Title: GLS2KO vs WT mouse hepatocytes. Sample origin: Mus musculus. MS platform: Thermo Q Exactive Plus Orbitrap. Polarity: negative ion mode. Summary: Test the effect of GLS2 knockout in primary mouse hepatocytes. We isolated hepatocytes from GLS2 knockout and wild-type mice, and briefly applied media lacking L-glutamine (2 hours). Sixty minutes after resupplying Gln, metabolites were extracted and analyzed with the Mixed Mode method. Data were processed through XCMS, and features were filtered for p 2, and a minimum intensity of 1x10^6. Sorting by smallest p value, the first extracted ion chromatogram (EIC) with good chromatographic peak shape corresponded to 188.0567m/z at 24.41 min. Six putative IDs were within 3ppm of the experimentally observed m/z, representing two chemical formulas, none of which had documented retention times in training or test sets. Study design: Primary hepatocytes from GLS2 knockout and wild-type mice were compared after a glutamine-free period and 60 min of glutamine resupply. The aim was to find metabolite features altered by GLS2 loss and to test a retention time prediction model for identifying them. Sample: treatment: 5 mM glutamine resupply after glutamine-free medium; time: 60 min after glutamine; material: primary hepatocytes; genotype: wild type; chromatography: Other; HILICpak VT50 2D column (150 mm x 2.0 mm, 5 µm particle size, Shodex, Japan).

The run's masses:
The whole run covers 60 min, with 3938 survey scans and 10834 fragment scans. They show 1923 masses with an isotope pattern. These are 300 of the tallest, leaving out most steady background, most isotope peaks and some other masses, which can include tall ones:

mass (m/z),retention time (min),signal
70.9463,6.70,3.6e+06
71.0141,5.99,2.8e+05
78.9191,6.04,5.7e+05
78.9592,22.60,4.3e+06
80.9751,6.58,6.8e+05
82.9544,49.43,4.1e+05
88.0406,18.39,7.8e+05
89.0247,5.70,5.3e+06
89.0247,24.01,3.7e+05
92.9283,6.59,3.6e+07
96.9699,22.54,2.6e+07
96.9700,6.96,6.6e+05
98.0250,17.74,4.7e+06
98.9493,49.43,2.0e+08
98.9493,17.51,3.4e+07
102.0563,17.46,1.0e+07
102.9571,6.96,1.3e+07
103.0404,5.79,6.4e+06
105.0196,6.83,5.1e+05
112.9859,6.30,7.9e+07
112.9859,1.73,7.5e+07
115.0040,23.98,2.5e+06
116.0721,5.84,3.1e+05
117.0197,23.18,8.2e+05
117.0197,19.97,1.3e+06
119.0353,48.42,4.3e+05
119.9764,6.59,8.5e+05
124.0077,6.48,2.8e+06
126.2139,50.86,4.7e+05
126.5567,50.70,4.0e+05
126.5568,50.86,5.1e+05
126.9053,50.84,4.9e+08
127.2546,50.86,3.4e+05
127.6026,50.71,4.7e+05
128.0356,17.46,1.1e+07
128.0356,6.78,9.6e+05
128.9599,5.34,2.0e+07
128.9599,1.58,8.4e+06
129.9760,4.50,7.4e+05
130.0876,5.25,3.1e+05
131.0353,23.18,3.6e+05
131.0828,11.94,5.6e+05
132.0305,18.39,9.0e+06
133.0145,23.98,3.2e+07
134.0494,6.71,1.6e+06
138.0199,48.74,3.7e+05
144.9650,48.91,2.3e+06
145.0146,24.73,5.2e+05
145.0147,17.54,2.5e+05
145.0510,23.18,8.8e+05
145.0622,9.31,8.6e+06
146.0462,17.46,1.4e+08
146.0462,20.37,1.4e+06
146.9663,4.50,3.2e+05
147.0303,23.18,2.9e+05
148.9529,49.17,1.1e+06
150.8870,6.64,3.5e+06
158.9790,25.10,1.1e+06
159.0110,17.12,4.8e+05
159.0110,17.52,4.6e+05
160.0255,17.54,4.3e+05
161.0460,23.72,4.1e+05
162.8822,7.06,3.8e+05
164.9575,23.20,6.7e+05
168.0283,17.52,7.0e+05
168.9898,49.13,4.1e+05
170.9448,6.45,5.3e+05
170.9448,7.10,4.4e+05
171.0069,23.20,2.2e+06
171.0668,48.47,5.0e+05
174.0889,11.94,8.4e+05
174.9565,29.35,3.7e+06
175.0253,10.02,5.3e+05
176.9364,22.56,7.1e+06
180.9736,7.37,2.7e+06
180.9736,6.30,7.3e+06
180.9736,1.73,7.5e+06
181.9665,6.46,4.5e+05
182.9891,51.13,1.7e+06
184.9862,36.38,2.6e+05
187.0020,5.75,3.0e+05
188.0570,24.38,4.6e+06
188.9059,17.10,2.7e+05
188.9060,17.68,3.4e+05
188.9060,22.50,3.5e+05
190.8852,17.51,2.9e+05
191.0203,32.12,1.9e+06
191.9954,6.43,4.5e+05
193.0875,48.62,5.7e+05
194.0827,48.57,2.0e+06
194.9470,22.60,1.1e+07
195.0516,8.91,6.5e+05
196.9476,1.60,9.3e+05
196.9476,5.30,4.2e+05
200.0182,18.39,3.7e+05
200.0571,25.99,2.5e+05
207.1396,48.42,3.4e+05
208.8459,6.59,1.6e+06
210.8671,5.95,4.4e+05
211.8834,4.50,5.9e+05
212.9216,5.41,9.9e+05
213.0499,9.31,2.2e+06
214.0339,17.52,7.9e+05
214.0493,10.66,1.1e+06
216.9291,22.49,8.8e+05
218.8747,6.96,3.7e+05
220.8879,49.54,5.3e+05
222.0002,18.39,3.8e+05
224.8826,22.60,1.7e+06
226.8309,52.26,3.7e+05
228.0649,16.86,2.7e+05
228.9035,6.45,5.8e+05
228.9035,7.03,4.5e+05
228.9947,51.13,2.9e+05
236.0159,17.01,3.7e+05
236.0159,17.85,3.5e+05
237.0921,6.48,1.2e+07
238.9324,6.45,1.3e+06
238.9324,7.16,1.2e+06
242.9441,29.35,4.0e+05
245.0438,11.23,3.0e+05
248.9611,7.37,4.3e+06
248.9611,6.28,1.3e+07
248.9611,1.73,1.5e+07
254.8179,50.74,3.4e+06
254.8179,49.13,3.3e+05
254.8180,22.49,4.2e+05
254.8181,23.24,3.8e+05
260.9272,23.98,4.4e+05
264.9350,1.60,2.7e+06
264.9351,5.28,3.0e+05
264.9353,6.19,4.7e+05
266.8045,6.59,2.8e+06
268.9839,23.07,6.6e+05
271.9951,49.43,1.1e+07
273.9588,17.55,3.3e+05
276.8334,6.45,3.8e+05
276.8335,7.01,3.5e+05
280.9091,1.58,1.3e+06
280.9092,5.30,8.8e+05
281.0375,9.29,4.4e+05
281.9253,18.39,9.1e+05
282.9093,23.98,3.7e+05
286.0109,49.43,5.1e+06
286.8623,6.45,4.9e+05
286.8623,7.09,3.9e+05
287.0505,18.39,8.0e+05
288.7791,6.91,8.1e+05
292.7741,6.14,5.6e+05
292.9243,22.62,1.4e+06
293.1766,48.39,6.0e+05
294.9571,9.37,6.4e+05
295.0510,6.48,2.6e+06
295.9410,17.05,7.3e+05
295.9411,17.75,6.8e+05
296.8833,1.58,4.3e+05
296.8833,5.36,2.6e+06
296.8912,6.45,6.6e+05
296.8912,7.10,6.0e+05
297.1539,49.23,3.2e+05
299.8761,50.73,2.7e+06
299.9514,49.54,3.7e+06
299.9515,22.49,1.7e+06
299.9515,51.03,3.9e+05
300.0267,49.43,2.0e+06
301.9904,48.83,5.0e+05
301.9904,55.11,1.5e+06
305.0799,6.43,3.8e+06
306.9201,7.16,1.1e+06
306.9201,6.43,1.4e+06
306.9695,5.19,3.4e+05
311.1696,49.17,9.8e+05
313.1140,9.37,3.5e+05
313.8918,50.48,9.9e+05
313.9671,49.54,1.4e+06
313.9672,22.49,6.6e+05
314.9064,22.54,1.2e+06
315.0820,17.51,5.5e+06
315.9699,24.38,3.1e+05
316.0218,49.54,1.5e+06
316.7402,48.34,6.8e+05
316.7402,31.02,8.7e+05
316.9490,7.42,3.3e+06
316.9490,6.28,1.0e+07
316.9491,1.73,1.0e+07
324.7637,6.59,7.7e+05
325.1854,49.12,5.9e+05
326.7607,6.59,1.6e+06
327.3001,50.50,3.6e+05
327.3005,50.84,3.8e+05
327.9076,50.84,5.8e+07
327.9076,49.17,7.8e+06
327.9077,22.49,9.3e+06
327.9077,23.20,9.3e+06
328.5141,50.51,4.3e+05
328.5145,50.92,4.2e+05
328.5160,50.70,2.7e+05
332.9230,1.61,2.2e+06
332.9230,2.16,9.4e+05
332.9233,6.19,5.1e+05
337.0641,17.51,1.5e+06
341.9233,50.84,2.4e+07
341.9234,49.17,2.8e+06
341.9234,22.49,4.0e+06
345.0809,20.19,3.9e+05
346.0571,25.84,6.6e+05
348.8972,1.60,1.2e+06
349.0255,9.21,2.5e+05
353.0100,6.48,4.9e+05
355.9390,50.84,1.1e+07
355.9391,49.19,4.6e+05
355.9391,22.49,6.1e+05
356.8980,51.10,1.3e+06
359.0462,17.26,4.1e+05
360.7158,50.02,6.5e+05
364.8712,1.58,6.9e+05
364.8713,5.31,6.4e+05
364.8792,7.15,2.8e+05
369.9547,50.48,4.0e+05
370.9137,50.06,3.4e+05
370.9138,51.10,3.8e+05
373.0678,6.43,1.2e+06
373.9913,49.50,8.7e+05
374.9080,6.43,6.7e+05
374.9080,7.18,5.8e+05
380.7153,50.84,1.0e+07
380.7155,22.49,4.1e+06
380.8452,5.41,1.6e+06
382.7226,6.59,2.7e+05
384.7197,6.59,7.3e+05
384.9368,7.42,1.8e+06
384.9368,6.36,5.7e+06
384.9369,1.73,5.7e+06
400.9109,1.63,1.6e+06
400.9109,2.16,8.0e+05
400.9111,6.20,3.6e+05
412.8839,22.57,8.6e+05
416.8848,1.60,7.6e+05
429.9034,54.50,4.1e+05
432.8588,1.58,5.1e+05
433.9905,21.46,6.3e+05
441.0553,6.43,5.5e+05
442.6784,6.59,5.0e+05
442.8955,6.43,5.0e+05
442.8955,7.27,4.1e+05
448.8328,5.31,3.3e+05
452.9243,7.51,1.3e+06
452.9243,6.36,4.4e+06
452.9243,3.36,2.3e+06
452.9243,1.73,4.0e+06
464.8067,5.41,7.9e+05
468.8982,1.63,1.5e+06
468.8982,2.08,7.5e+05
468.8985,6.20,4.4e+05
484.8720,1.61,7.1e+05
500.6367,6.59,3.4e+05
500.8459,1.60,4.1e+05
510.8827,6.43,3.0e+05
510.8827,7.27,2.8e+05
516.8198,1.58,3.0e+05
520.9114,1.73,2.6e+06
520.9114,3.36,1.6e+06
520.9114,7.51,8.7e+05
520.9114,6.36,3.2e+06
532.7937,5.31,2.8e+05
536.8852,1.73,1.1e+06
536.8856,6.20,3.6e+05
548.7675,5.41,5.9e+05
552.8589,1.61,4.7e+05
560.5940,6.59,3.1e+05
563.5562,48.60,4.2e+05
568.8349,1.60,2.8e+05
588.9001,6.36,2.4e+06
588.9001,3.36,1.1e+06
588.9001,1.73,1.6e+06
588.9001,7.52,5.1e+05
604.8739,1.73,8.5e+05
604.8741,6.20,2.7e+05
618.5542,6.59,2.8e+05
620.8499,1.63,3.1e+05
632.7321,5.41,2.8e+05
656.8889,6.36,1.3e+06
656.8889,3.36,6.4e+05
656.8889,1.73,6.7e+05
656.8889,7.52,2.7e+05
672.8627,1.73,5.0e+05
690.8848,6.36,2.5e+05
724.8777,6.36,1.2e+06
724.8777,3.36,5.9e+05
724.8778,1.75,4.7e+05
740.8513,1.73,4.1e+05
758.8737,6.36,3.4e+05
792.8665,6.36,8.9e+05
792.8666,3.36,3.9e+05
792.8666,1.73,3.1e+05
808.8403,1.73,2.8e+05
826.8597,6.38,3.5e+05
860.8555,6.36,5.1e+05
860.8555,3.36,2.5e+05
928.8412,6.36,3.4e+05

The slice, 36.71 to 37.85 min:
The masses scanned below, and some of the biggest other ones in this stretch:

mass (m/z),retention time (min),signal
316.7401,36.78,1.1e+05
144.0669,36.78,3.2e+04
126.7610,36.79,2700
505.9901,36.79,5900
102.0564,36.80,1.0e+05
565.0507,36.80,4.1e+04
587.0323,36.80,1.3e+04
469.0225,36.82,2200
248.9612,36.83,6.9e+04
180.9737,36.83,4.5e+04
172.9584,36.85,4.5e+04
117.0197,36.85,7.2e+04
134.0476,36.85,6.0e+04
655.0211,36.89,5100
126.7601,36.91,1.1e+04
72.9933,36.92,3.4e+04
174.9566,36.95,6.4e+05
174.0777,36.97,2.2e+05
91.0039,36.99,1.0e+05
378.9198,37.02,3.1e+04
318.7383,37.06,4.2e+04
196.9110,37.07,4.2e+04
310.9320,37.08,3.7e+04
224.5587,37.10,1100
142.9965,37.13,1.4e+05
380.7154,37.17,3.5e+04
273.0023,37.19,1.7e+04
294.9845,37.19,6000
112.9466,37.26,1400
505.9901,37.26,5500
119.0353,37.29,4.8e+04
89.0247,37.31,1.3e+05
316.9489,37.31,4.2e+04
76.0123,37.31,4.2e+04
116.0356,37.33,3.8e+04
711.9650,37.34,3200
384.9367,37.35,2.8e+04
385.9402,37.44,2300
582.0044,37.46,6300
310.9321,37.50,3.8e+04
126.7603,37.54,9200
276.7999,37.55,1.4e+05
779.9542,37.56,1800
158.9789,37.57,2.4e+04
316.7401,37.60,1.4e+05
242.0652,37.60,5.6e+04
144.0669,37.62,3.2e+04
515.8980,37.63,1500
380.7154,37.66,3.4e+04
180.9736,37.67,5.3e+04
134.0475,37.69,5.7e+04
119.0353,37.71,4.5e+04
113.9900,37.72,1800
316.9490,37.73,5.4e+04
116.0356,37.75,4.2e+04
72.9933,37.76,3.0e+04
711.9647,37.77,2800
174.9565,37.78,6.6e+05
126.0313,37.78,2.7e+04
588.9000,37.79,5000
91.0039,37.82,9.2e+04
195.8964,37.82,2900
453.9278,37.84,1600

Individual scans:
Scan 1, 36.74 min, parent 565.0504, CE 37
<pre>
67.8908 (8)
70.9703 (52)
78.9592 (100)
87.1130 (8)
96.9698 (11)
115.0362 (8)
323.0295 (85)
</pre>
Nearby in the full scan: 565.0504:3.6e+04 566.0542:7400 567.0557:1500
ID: Peaks explained: 323.0295 C9H12N2O9P-, 96.9698 H2O4P-, 78.9592 O3P-. [M-H]- of C15H24N2O17P2; probably Uridine diphosphate glucose, O=c1nc(O)ccn1C1OC(COP(=O)(O)OP(=O)(O)OC2OC(CO)C(O)C(O)C2O)C(O)C1O or a near isomer. Confidence 0.72.

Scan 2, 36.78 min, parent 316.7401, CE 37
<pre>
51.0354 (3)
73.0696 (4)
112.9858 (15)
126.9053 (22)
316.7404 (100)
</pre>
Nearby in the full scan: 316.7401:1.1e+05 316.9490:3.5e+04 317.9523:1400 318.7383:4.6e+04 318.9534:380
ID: Likely inorganic or metal-containing ion. Confidence 0.65.

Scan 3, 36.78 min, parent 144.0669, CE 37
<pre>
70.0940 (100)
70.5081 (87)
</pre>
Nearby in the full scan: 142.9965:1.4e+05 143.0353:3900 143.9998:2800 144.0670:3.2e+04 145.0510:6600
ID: Ion formula C6H10NO3-; adduct and structure open. This scan alone may not settle the call. Some main peaks are unassigned, so the spectrum may be mixed.

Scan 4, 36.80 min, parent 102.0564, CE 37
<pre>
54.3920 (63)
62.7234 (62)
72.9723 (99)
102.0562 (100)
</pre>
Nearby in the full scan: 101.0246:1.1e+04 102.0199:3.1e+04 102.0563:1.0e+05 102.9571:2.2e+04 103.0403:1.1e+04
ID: Tentative composition C4H8NO2-. Possibly formed in the source. Some main peaks are unassigned, so the spectrum may be mixed.

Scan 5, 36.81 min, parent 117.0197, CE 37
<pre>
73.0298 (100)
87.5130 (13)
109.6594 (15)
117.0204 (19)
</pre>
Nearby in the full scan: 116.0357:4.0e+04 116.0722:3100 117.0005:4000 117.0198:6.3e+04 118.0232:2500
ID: Mass differences fit CO2 to 73.0298. Ion formula C4H5O4-; adduct and structure open. This scan alone may not settle the call. Confidence 0.98.

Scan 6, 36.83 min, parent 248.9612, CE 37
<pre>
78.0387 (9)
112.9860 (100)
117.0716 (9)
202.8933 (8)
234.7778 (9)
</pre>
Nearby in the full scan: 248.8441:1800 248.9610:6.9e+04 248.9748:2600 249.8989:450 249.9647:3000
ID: Likely inorganic or metal-containing ion. Confidence 0.65.

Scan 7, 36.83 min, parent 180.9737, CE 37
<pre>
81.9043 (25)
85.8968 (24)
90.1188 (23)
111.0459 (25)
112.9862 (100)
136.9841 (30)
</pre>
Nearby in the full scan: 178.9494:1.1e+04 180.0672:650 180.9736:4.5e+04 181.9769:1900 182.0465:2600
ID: Likely inorganic or metal-containing ion. Confidence 0.65.

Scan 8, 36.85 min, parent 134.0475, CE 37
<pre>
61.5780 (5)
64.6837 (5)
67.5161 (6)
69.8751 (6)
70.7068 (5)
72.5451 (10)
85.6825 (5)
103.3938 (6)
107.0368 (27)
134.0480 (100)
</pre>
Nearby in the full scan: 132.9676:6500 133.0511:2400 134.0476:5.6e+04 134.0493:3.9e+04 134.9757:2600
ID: Mass differences fit HCN to 107.0368. Ion formula C5H4N5-; adduct and structure open. This scan alone may not settle the call.

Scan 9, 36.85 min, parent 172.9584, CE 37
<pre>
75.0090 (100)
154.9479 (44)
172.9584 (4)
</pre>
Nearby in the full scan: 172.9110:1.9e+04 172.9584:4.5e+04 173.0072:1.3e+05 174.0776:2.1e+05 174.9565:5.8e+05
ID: Mass differences fit H2O to 154.9479. The spectrum may be mixed.

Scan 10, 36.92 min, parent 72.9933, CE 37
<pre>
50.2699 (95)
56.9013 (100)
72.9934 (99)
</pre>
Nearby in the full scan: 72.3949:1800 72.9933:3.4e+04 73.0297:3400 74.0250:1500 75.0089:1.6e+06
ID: Tentative composition C2HO3-. This scan alone may not settle the call. Some main peaks are unassigned, so the spectrum may be mixed.

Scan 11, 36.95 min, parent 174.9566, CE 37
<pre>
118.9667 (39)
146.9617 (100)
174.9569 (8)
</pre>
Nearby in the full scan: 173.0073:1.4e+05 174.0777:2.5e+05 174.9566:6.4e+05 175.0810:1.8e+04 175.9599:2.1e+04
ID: Likely inorganic or metal-containing ion. Confidence 0.80.

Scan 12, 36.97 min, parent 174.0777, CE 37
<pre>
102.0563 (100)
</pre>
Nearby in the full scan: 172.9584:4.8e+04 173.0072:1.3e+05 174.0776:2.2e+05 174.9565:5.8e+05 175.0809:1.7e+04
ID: Likely formula C7H13NO4 ([M-H]-, ion C7H12NO4-). Confidence 0.93. Likely class: Carboxylic acids and derivatives.
Candidates for C7H13NO4 [M-H]-, with the chance of each: Spermidic acid, O=C(O)CCCNCCC(=O)O, p=0.10; none of these, p=0.90

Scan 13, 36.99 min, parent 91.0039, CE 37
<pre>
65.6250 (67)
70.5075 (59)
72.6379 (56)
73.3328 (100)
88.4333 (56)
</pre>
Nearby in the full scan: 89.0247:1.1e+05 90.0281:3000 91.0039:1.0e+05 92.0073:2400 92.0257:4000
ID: Tentative composition C2H3O4-. Another ion of the same compound would help confirm this. Some main peaks are unassigned, so the spectrum may be mixed.

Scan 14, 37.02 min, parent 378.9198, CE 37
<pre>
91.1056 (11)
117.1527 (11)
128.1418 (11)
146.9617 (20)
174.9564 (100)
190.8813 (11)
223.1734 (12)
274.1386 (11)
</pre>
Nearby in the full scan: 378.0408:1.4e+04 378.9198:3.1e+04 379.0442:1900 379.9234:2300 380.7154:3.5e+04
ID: Likely inorganic or metal-containing ion. This scan alone may not settle the call. Confidence 0.78.

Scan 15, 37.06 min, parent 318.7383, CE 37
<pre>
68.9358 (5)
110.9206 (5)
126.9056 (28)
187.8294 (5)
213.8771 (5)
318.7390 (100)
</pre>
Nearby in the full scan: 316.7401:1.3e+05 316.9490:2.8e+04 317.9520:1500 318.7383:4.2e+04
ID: Likely inorganic or metal-containing ion. Confidence 0.65.

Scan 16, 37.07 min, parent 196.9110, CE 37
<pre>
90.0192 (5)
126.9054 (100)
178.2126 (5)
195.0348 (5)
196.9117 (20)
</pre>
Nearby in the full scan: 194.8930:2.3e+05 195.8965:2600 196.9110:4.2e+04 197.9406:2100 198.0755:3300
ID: Likely inorganic or metal-containing ion. Confidence 0.65.

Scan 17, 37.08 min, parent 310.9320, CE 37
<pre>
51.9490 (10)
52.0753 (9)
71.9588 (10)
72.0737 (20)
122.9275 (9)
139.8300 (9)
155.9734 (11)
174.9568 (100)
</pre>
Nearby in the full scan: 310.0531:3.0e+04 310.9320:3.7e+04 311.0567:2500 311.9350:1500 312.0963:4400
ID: Likely inorganic or metal-containing ion. Confidence 0.65.

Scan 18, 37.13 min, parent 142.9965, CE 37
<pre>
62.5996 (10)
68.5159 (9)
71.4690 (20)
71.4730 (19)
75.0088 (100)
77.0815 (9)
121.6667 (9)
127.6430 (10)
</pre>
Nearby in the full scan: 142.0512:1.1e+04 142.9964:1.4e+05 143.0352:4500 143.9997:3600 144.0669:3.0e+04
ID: Tentative composition C3H4NaO5-. Another ion of the same compound would help confirm this. Confidence 0.59.

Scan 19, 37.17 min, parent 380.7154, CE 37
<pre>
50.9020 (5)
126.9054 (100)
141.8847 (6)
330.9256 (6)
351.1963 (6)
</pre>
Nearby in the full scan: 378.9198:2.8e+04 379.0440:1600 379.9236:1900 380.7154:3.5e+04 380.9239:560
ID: Likely inorganic or metal-containing ion. Confidence 0.65.

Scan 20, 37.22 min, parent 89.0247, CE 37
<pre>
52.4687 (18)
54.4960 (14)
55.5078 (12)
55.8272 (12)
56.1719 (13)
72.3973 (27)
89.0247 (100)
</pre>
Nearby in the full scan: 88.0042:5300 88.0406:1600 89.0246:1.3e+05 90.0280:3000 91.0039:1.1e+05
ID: Ion formula C3H5O3-; adduct and structure open. This scan alone may not settle the call.

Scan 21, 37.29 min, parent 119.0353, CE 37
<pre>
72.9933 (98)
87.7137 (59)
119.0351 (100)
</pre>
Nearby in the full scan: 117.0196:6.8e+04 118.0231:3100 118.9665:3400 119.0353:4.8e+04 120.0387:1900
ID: Mass differences fit C2H6O to 72.9933. Ion formula C4H7O4-; adduct and structure open. This scan alone may not settle the call. Confidence 0.93.

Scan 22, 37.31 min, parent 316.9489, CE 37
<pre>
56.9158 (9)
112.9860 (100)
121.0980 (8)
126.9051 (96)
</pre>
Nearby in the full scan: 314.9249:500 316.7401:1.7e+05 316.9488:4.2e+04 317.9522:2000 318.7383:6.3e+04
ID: Likely inorganic or metal-containing ion. Confidence 0.65. The spectrum may be mixed.

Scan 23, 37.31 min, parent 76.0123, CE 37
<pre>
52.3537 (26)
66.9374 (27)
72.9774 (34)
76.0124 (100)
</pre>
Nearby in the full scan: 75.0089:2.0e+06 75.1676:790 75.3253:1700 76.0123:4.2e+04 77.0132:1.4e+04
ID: Tentative composition C2H3O3-. The selected precursor is its M+1 isotope peak.

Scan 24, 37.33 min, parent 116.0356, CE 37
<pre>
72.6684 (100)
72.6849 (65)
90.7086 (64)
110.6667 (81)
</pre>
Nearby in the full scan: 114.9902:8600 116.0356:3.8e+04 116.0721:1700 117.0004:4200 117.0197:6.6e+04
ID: Ion formula C4H6NO3-; adduct and structure open. This scan alone may not settle the call. Some main peaks are unassigned, so the spectrum may be mixed.

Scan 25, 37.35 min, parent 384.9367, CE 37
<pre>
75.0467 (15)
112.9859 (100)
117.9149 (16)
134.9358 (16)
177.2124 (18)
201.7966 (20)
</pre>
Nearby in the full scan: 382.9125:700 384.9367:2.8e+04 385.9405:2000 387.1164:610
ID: Likely inorganic or metal-containing ion. Confidence 0.65.

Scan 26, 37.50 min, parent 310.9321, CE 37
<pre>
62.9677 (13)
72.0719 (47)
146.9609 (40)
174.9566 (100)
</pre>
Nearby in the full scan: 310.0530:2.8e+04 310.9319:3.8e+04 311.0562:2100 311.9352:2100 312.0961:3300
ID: Likely inorganic or metal-containing ion. Confidence 0.65.

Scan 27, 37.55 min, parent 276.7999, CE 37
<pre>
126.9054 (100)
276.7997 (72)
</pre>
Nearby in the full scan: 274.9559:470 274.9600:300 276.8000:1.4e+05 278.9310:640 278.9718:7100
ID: Likely inorganic or metal-containing ion. Confidence 0.65.

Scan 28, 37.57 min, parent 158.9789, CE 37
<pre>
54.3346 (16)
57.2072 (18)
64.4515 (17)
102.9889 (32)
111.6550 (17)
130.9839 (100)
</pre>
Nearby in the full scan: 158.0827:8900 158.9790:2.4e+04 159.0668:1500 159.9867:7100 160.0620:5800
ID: Probably not a sample metabolite as such: magnesium adduct ion, MgC3H3O6-. Confidence 0.86.

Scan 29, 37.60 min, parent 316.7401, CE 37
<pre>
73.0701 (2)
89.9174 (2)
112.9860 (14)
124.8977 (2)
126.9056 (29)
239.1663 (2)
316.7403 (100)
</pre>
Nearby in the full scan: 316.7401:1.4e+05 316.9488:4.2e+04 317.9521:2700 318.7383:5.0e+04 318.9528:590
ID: Likely inorganic or metal-containing ion. Confidence 0.65.

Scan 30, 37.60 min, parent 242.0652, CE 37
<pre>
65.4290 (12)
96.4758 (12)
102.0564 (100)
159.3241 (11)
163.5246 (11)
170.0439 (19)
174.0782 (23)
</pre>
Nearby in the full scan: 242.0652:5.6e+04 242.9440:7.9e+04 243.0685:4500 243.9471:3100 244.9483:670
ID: Likely formula C7H13NO4 ([M-H+HCOONa]-, ion C8H13NNaO6-). Another ion of the same compound would help confirm this. Confidence 0.92.

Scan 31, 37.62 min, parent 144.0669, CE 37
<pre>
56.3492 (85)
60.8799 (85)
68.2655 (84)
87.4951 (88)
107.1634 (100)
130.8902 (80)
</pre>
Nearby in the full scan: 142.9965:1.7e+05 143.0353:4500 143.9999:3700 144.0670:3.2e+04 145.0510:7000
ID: Ion formula C6H10NO3-; adduct and structure open. This scan alone may not settle the call. Some main peaks are unassigned, so the spectrum may be mixed.

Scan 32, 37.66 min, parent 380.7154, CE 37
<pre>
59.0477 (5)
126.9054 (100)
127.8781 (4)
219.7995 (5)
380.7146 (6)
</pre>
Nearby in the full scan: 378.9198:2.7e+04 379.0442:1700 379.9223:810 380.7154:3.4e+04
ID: Likely inorganic or metal-containing ion. Confidence 0.65.

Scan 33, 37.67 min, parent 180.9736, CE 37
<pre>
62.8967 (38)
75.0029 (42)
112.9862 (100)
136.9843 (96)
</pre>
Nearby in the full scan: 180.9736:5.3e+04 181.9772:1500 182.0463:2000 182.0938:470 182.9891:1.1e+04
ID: Likely inorganic or metal-containing ion. Confidence 0.65.

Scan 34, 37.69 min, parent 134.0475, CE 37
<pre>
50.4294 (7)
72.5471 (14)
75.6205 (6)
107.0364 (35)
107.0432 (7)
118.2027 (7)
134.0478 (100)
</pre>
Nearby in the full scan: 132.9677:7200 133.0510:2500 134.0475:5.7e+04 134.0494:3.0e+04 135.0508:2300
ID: Mass differences fit HCN to 107.0364. Ion formula C5H4N5-; adduct and structure open. This scan alone may not settle the call.

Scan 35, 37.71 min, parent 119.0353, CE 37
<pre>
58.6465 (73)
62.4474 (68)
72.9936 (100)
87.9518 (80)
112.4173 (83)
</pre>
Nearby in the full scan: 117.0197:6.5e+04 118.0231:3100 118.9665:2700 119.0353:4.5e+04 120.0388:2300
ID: Mass differences fit C2H6O to 72.9936. Ion formula C4H7O4-; adduct and structure open. This scan alone may not settle the call. Some main peaks are unassigned, so the spectrum may be mixed.

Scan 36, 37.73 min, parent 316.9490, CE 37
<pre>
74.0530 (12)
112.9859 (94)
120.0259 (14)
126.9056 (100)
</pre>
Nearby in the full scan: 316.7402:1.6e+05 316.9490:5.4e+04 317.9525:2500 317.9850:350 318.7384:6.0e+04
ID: Likely inorganic or metal-containing ion. Confidence 0.65. The spectrum may be mixed.

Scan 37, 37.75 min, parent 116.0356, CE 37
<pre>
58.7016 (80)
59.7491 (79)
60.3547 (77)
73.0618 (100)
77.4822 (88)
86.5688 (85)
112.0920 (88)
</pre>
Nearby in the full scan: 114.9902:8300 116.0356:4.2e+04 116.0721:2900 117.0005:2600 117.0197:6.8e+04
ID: Tentative composition C4H6NO3-. This scan alone may not settle the call. Some main peaks are unassigned, so the spectrum may be mixed.

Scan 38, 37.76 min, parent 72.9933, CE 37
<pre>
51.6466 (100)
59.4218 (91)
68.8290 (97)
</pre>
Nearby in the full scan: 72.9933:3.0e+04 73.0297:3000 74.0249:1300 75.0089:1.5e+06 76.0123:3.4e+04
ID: Tentative composition C2HO3-. This scan alone may not settle the call. Some main peaks are unassigned, so the spectrum may be mixed.

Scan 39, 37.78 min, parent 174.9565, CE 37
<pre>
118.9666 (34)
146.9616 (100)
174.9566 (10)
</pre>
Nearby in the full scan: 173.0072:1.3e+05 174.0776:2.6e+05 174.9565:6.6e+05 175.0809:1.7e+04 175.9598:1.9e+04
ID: Likely inorganic or metal-containing ion. Confidence 0.80.

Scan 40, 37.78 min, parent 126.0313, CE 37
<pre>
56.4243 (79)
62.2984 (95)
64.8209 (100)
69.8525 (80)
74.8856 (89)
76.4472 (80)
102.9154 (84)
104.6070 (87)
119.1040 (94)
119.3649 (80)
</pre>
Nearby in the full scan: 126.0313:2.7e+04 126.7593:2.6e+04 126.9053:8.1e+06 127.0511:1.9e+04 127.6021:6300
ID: Tentative composition C4H4N3O2-. Some main peaks are unassigned, so the spectrum may be mixed.

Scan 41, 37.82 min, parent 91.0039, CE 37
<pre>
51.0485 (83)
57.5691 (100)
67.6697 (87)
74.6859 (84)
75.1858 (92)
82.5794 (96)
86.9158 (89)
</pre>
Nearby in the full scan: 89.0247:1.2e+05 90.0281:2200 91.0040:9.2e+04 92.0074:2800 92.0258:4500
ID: Tentative composition C2H3O4-. Another ion of the same compound would help confirm this. Some main peaks are unassigned, so the spectrum may be mixed.

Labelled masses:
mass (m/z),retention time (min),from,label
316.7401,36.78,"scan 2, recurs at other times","probably an inorganic or metal-containing ion (perhaps background, or a peak's tail)"
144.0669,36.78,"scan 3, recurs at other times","probably C6H10NO3- (the spectrum may be mixed) (perhaps background, or a peak's tail)"
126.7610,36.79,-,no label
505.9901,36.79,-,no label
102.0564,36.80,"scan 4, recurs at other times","tentatively C4H8NO2- (the spectrum may be mixed) (perhaps background, or a peak's tail)"
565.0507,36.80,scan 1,"likely Uridine diphosphate glucose or an isomer, C15H24N2O17P2 [M-H]-"
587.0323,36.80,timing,probably [M+Na-2H]- of the molecule that gives 565.0507 (likely Uridine diphosphate glucose or an isomer)
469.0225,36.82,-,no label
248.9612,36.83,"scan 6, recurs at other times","probably an inorganic or metal-containing ion (perhaps background, or a peak's tail)"
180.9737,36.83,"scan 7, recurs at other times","probably an inorganic or metal-containing ion (perhaps background, or a peak's tail)"
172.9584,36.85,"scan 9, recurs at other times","no label (perhaps background, or a peak's tail)"
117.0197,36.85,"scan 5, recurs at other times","probably C4H5O4- (perhaps background, or a peak's tail)"
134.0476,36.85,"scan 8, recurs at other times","probably C5H4N5- (perhaps background, or a peak's tail)"
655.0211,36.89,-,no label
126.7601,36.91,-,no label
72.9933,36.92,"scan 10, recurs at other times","tentatively C2HO3- (the spectrum may be mixed) (perhaps background, or a peak's tail)"
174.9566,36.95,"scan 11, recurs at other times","probably an inorganic or metal-containing ion (perhaps background, or a peak's tail)"
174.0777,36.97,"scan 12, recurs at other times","probably C7H13NO4 [M-H]- (perhaps background, or a peak's tail)"
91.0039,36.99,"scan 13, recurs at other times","tentatively C2H3O4- (the spectrum may be mixed) (perhaps background, or a peak's tail)"
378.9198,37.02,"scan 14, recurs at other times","probably an inorganic or metal-containing ion (perhaps background, or a peak's tail)"
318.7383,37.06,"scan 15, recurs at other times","probably an inorganic or metal-containing ion (perhaps background, or a peak's tail)"
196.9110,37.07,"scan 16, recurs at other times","probably an inorganic or metal-containing ion (perhaps background, or a peak's tail)"
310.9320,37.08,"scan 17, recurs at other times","probably an inorganic or metal-containing ion (perhaps background, or a peak's tail)"
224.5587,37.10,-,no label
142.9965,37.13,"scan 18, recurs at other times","tentatively C3H4NaO5- (perhaps background, or a peak's tail)"
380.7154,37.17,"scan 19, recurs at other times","probably an inorganic or metal-containing ion (perhaps background, or a peak's tail)"
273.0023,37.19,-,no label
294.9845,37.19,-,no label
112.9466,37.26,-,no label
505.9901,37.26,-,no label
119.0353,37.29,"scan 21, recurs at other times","probably C4H7O4- (perhaps background, or a peak's tail)"
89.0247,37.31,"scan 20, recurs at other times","probably C3H5O3- (perhaps background, or a peak's tail)"
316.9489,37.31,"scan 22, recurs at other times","probably an inorganic or metal-containing ion (perhaps background, or a peak's tail)"
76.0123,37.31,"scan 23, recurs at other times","perhaps an isotope peak of C2H3O3- (perhaps background, or a peak's tail)"
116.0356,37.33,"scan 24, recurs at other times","probably C4H6NO3- (the spectrum may be mixed) (perhaps background, or a peak's tail)"
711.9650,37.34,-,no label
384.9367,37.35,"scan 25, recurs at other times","probably an inorganic or metal-containing ion (perhaps background, or a peak's tail)"
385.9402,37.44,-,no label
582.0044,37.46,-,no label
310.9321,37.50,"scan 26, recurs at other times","probably an inorganic or metal-containing ion (perhaps background, or a peak's tail)"
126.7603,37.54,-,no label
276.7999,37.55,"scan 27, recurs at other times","probably an inorganic or metal-containing ion (perhaps background, or a peak's tail)"
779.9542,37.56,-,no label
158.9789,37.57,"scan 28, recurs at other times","probably a magnesium adduct ion (perhaps background, or a peak's tail)"
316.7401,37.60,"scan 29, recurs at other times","probably an inorganic or metal-containing ion (perhaps background, or a peak's tail)"
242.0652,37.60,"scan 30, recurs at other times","probably C7H13NO4 [M-H+HCOONa]- (perhaps background, or a peak's tail)"
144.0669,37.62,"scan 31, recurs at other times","probably C6H10NO3- (the spectrum may be mixed) (perhaps background, or a peak's tail)"
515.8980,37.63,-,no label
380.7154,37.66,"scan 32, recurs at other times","probably an inorganic or metal-containing ion (perhaps background, or a peak's tail)"
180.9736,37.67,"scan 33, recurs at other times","probably an inorganic or metal-containing ion (perhaps background, or a peak's tail)"
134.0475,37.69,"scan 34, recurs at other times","probably C5H4N5- (perhaps background, or a peak's tail)"
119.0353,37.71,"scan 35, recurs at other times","probably C4H7O4- (the spectrum may be mixed) (perhaps background, or a peak's tail)"
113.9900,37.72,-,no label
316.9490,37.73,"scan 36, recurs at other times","probably an inorganic or metal-containing ion (perhaps background, or a peak's tail)"
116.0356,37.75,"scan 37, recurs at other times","tentatively C4H6NO3- (the spectrum may be mixed) (perhaps background, or a peak's tail)"
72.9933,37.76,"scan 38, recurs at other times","tentatively C2HO3- (the spectrum may be mixed) (perhaps background, or a peak's tail)"
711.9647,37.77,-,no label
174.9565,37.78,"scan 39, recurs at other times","probably an inorganic or metal-containing ion (perhaps background, or a peak's tail)"
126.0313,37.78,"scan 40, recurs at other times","tentatively C4H4N3O2- (the spectrum may be mixed) (perhaps background, or a peak's tail)"
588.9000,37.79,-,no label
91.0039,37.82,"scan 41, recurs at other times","tentatively C2H3O4- (the spectrum may be mixed) (perhaps background, or a peak's tail)"
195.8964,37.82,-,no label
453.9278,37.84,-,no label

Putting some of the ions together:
- At 36.80 min, 2 masses probably come from one molecule, likely Uridine diphosphate glucose or an isomer (C15H24N2O17P2): 565.0507 [M-H]- and 587.0323 [M+Na-2H]-.